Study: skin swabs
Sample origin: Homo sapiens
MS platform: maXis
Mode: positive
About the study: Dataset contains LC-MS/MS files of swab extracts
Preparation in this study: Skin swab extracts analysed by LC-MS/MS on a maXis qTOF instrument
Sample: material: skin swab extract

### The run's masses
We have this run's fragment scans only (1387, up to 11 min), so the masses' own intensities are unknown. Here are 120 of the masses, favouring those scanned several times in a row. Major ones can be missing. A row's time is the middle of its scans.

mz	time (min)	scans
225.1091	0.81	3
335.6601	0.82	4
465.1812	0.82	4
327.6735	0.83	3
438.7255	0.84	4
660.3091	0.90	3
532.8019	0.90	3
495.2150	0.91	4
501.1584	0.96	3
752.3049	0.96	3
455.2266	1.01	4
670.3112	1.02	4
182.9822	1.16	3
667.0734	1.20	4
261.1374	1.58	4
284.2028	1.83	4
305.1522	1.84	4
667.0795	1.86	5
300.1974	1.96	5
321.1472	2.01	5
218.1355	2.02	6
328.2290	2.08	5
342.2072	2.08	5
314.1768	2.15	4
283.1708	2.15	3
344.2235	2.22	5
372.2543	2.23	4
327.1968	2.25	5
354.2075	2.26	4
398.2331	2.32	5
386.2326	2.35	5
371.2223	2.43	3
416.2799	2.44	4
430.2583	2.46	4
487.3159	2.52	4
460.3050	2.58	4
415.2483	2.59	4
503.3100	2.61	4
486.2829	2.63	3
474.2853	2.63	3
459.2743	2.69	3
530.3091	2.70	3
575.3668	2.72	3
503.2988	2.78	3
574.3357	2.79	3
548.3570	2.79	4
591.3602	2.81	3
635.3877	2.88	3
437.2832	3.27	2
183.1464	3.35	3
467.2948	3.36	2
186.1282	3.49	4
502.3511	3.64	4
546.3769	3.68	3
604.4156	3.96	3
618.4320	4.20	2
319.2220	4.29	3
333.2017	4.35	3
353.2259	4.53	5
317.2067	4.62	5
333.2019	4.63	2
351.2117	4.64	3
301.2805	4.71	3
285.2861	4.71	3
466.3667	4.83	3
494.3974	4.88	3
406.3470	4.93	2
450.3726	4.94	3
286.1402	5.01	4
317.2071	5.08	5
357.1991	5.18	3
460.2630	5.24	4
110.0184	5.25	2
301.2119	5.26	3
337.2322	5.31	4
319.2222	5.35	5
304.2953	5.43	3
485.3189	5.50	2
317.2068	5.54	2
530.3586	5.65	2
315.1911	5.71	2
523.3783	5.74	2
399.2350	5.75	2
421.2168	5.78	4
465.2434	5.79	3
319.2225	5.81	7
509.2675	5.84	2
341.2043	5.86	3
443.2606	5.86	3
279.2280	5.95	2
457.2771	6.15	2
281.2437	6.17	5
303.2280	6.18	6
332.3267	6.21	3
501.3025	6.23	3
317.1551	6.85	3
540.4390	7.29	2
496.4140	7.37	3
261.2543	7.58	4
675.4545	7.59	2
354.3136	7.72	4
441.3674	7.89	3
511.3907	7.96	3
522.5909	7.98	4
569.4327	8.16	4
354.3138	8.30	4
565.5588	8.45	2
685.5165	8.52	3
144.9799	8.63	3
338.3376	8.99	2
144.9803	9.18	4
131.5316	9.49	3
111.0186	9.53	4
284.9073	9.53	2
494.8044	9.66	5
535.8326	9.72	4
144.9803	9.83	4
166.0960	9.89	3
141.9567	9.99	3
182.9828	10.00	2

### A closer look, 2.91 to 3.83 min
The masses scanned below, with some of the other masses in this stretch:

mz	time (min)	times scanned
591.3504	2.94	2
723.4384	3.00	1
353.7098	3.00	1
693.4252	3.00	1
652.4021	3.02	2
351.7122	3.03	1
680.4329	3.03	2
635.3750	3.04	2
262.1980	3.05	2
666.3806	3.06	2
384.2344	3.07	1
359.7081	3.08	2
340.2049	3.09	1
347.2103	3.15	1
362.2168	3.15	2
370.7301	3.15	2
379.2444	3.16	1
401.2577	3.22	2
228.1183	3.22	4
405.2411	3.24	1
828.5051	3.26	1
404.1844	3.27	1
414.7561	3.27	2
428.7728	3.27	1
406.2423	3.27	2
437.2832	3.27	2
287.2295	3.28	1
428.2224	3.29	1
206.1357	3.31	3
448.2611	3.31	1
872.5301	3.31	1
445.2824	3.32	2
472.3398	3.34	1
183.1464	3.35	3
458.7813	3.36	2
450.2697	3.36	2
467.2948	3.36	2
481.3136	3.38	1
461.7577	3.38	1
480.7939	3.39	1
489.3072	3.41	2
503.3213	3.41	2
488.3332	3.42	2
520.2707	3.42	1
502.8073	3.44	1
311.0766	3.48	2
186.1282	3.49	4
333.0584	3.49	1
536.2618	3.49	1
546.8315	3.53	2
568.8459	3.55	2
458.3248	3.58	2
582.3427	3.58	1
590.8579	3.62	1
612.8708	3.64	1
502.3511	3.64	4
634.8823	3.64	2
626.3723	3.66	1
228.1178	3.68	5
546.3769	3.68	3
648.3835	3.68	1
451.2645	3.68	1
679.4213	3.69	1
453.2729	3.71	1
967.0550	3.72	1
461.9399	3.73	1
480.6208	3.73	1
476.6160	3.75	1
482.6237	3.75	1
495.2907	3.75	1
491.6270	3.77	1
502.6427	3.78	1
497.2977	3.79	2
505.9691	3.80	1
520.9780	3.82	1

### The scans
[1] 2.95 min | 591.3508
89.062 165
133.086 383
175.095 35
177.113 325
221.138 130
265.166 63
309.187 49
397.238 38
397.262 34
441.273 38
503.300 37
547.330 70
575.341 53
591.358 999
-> [M+H]+ of C26H54O14, probably HO-PEG13-OH, OCCOCCOCCOCCOCCOCCOCCOCCOCCOCCOCCOCCOCCO. This scan alone may not settle the call.
Chance of each structure for C26H54O14 [M+H]+:
HO-PEG13-OH, OCCOCCOCCOCCOCCOCCOCCOCCOCCOCCOCCOCCOCCO: 0.76
not listed: 0.24
Assigned peaks:
m/z 591.358 C26H55O14+ precursor
m/z 547.330 C24H51O13+ (loss of C2H4O)
m/z 503.300 C22H47O12+ (piece *OCCOCCOCCOCCOCCOCCOCCOCCOCCOCCOCCO)
m/z 441.273 C20H41O10+ (piece *CCOCCOCCOCCOCCOCCOCCOCCOCCOCCO)
m/z 397.238 C18H37O9+ (piece *CCOCCOCCOCCOCCOCCOCCOCCOCCO)
m/z 309.187 C21H25O2+
m/z 265.166 C12H25O6+ (piece *CCOCCOCCOCCOCCOCCO)
m/z 221.138 C10H21O5+ (piece *CCOCCOCCOCCOCCO)
m/z 177.113 C8H17O4+ (piece *CCOCCOCCOCCO)
m/z 175.095 C8H15O4+
m/z 133.086 C6H13O3+ (piece *CCOCCOCCO)

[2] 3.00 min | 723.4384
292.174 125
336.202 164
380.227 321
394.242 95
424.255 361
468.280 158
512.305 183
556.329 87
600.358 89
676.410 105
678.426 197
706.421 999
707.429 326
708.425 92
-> Tentative composition C32H67O17+. This scan alone may not settle the call.

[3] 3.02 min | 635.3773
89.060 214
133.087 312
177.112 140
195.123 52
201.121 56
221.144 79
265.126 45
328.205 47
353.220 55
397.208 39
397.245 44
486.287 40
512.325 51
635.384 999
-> Tentatively HO-PEG14-OH, OCCOCCOCCOCCOCCOCCOCCOCCOCCOCCOCCOCCOCCOCCO (C28H58O15, [M+H]+).
Chance of each structure for C28H58O15 [M+H]+:
HO-PEG14-OH, OCCOCCOCCOCCOCCOCCOCCOCCOCCOCCOCCOCCOCCOCCO: 0.56
not listed: 0.44
Assigned peaks:
m/z 635.384 C28H59O15+ precursor
m/z 397.245 C18H37O9+
m/z 353.220 C16H33O8+
m/z 265.126 C11H21O7+
m/z 195.123 C8H19O5+
m/z 177.112 C8H17O4+
m/z 133.087 C6H13O3+
m/z 89.060 C4H9O2+

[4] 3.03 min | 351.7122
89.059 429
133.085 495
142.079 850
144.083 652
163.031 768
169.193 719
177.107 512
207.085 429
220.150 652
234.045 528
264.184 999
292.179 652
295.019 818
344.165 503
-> Small ions: 89.059 C4H9O2+. Often a marker: 89.059 (polyethylene glycol unit); isomers are possible.

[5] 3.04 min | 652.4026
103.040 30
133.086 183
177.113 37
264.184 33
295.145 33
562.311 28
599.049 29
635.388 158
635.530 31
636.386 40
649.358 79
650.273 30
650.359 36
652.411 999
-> Elutes with scan 3, and the two masses fit one molecule, C28H58O15, as [M+H]+ there and [M+NH4]+ here. That would make the ion C28H62NO15+.
Assigned peaks:
m/z 652.411 C28H62NO15+ precursor
m/z 636.386 C27H58NO15+ (loss of CH4)
m/z 635.388 C28H59O15+ (loss of NH3)
m/z 295.145 C23H19+
m/z 177.113 C8H17O4+
m/z 133.086 C6H13O3+
m/z 103.040 C4H7O3+

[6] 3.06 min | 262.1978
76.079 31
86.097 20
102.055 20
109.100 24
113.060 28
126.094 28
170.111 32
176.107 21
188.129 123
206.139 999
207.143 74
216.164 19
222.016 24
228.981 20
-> C13H28NO4+; most likely C13H27NO4 as [M+H]+. No structure assigned.
Assigned peaks:
m/z 206.139 C9H20NO4+ (loss of C4H8)
m/z 188.129 C9H18NO3+ (loss of C4H10O)

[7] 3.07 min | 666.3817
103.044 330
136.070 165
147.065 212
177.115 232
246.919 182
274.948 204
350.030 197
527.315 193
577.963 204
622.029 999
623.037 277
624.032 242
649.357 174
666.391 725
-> Neutral losses: NH3 to 649.357.

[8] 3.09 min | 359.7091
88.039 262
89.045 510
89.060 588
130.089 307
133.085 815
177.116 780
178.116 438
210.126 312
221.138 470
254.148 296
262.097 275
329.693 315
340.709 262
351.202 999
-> Small ions: 89.060 C4H9O2+, 88.039 C3H6NO2+. Often a marker: 89.060 (polyethylene glycol unit); isomers are possible.

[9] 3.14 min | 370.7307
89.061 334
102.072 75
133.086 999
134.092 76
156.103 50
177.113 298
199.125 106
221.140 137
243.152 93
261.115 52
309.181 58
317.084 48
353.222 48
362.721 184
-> Small ions: 156.103 C8H14NO2+, 89.061 C4H9O2+. Often a marker: 89.061 (polyethylene glycol unit); isomers are possible.

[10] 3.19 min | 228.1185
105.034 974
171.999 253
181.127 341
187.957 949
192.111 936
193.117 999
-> Tentative composition C9H19NNaO4+. Another ion of the same compound would help confirm this.

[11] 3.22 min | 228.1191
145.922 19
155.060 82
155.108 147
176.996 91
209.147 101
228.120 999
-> Tentative composition C9H19NNaO4+. Another ion of the same compound would help confirm this.

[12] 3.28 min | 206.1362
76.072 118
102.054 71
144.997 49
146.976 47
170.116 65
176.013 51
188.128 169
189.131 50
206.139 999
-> [M+H]+ of C9H19NO4; probably Dexpanthenol, CC(C)(CO)C(O)C(=O)NCCCO or a near isomer.

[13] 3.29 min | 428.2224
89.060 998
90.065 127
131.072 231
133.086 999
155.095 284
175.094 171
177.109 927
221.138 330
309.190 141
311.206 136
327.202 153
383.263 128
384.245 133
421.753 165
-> Small ions: 89.060 C4H9O2+. Often a marker: 89.060 (polyethylene glycol unit); isomers are possible.

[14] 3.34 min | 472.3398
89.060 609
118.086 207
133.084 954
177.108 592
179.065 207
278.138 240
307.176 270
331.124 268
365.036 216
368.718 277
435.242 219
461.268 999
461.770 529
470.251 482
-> Small ions: 118.086 C5H12NO2+, 89.060 C4H9O2+. Often a marker: 89.060 (polyethylene glycol unit); isomers are possible.

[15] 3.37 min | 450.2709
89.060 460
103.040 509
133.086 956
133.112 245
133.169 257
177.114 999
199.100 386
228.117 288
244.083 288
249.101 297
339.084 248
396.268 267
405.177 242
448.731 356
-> Small ions: 89.060 C4H9O2+. Often a marker: 89.060 (polyethylene glycol unit); isomers are possible.

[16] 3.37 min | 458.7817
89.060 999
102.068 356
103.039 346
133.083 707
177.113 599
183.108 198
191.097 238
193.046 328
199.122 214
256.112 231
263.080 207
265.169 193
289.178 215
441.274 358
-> Small ions: 103.039 C4H7O3+, 89.060 C4H9O2+. Often a marker: 89.060 (polyethylene glycol unit); isomers are possible.

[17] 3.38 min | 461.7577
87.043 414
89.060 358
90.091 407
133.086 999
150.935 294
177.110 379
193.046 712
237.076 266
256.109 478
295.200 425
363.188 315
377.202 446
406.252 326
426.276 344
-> Small ions: 90.091 C4H12NO+, 89.060 C4H9O2+, 87.043 C4H7O2+. Often a marker: 89.060 (polyethylene glycol unit); isomers are possible.

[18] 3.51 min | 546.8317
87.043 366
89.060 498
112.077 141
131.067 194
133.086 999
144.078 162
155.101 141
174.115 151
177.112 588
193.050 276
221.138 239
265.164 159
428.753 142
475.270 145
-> Small ions: 89.060 C4H9O2+, 87.043 C4H7O2+. Often a marker: 89.060 (polyethylene glycol unit); isomers are possible.

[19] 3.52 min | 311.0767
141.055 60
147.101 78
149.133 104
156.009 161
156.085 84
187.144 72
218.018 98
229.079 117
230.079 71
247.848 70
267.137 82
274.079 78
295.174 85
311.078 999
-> Tentative composition C12H15N4O4S+. This scan alone may not settle the call.

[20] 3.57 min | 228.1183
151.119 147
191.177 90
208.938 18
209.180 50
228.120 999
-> Tentative composition C9H19NNaO4+. Another ion of the same compound would help confirm this.

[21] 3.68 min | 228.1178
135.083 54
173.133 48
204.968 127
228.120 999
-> Tentative composition C9H19NNaO4+. Another ion of the same compound would help confirm this.

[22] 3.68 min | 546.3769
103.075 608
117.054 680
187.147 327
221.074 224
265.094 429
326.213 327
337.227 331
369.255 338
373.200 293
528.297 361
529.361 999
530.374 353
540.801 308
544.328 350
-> Small ions: 117.054 C5H9O3+.

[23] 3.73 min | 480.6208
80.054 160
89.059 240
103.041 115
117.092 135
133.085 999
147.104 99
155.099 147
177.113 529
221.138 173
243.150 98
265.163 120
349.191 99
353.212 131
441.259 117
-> Small ions: 89.059 C4H9O2+. Often a marker: 89.059 (polyethylene glycol unit); isomers are possible.

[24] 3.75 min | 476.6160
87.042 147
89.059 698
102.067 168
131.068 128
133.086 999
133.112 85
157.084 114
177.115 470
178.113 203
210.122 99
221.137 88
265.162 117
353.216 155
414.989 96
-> Small ions: 89.059 C4H9O2+, 87.042 C4H7O2+. Often a marker: 89.059 (polyethylene glycol unit); isomers are possible.

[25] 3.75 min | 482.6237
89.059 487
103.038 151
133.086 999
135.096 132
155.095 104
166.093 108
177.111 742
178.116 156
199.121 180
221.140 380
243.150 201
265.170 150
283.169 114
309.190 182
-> Small ions: 103.038 C4H7O3+, 89.059 C4H9O2+. Often a marker: 89.059 (polyethylene glycol unit); isomers are possible.

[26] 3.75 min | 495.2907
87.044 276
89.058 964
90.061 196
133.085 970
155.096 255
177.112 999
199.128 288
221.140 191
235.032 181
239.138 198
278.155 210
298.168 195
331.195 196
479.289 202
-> Small ions: 89.058 C4H9O2+, 87.044 C4H7O2+. Often a marker: 89.058 (polyethylene glycol unit); isomers are possible.

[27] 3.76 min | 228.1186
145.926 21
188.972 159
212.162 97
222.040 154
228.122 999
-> Tentative composition C9H19NNaO4+. Another ion of the same compound would help confirm this.

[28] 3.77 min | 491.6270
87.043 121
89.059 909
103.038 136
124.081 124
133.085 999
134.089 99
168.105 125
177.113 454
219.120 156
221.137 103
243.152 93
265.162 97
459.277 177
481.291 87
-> Small ions: 103.038 C4H7O3+, 89.059 C4H9O2+, 87.043 C4H7O2+. Often a marker: 89.059 (polyethylene glycol unit); isomers are possible.

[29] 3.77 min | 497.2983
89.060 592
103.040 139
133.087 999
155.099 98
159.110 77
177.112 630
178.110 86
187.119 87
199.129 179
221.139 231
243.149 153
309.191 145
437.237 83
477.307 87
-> Tentative composition C23H45O11+. Another ion of the same compound would help confirm this.
Assigned peaks:
m/z 437.237 C20H37O10+ (loss of C3H8O)
m/z 309.191 C14H29O7+
m/z 221.139 C10H21O5+
m/z 177.112 C8H17O4+
m/z 133.087 C6H13O3+
m/z 103.040 C4H7O3+
m/z 89.060 C4H9O2+

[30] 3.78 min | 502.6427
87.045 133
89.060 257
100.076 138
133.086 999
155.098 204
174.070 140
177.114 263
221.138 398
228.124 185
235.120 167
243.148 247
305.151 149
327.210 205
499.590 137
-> Small ions: 89.060 C4H9O2+, 87.045 C4H7O2+. Often a marker: 89.060 (polyethylene glycol unit); isomers are possible.

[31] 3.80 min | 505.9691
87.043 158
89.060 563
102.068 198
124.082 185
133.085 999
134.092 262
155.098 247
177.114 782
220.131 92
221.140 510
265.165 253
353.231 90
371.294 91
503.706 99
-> Small ions: 89.060 C4H9O2+, 87.043 C4H7O2+. Often a marker: 89.060 (polyethylene glycol unit); isomers are possible.

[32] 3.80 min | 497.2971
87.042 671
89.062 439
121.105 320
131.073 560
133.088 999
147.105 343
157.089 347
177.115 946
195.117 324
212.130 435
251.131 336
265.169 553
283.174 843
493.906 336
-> Tentative composition C23H45O11+. Another ion of the same compound would help confirm this. Much of the strong signal is not assigned to this ion.

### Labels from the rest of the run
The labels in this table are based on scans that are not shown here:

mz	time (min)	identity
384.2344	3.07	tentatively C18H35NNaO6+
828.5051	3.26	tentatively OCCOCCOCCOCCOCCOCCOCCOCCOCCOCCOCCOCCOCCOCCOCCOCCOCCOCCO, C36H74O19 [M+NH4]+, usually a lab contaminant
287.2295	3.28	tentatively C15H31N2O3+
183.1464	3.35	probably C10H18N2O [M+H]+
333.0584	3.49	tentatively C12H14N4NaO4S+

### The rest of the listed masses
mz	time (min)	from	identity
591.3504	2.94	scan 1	likely HO-PEG13-OH, C26H54O14 [M+H]+, usually a lab contaminant
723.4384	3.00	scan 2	tentatively C32H67O17+, in a PEG-type series, so probably a contaminant
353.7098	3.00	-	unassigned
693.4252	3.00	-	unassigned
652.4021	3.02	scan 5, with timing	probably [M+NH4]+ of the molecule that gives 635.3750 (tentatively HO-PEG14-OH), usually a lab contaminant
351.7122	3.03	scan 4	unassigned
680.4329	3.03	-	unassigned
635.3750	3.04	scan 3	tentatively HO-PEG14-OH, C28H58O15 [M+H]+, usually a lab contaminant
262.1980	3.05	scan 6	probably C13H27NO4 [M+H]+
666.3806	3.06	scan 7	unassigned
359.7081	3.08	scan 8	unassigned
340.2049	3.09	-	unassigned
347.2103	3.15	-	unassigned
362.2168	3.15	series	probably a PEG-type polymer or detergent, one of a series 44.026 Da apart in neutral mass
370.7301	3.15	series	probably a PEG-type polymer or detergent, one of a series 44.026 Da apart in neutral mass
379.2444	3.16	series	probably a PEG-type polymer or detergent, one of a series 44.026 Da apart in neutral mass
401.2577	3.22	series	probably a PEG-type polymer or detergent, one of a series 44.026 Da apart in neutral mass
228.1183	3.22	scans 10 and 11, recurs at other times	tentatively C9H19NNaO4+ (perhaps background, or a peak's tail)
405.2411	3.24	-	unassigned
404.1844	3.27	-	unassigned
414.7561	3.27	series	probably a PEG-type polymer or detergent, one of a series 44.026 Da apart in neutral mass
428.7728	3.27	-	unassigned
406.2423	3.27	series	probably a PEG-type polymer or detergent, one of a series 44.026 Da apart in neutral mass
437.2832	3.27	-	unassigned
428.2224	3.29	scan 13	unassigned
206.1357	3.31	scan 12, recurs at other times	likely Dexpanthenol or an isomer, C9H19NO4 [M+H]+ (perhaps background, or a peak's tail)
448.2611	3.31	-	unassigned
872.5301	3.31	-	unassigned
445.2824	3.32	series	probably a PEG-type polymer or detergent, one of a series 44.026 Da apart in neutral mass
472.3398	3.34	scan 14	unassigned
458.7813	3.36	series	probably a PEG-type polymer or detergent, one of a series 44.026 Da apart in neutral mass
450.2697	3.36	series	probably a PEG-type polymer or detergent, one of a series 44.026 Da apart in neutral mass
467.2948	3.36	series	probably a PEG-type polymer or detergent, one of a series 44.026 Da apart in neutral mass
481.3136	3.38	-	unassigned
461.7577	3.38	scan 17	unassigned
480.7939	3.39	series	probably a PEG-type polymer or detergent, one of a series 44.026 Da apart in neutral mass
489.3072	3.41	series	probably a PEG-type polymer or detergent, one of a series 44.026 Da apart in neutral mass
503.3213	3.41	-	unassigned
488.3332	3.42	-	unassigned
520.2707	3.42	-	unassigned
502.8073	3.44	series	probably a PEG-type polymer or detergent, one of a series 44.026 Da apart in neutral mass
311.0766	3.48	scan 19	tentatively C12H15N4O4S+
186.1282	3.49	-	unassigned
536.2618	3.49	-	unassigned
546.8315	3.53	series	probably a PEG-type polymer or detergent, one of a series 44.026 Da apart in neutral mass
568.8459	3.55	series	probably a PEG-type polymer or detergent, one of a series 44.026 Da apart in neutral mass
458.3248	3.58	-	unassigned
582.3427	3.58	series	probably a PEG-type polymer or detergent, one of a series 44.026 Da apart in neutral mass
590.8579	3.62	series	probably a PEG-type polymer or detergent, one of a series 44.026 Da apart in neutral mass
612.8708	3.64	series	probably a PEG-type polymer or detergent, one of a series 44.026 Da apart in neutral mass
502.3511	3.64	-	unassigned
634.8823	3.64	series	probably a PEG-type polymer or detergent, one of a series 44.026 Da apart in neutral mass
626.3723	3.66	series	probably a PEG-type polymer or detergent, one of a series 44.026 Da apart in neutral mass
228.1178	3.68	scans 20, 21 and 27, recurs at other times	tentatively C9H19NNaO4+ (perhaps background, or a peak's tail)
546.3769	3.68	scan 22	unassigned
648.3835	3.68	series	probably a PEG-type polymer or detergent, one of a series 44.026 Da apart in neutral mass
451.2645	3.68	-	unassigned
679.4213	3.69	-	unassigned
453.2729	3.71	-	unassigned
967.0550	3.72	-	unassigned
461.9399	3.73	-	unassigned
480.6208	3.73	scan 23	unassigned
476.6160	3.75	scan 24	unassigned
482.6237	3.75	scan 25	unassigned
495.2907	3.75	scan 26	unassigned
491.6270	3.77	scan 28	unassigned
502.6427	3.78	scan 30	unassigned
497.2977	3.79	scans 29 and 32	tentatively C23H45O11+
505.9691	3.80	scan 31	unassigned
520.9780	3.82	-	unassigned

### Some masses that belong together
- At 3.04 min, 2 masses probably come from one molecule, tentatively HO-PEG14-OH (C28H58O15), usually a lab contaminant: 635.3750 [M+H]+ and 652.4021 [M+NH4]+.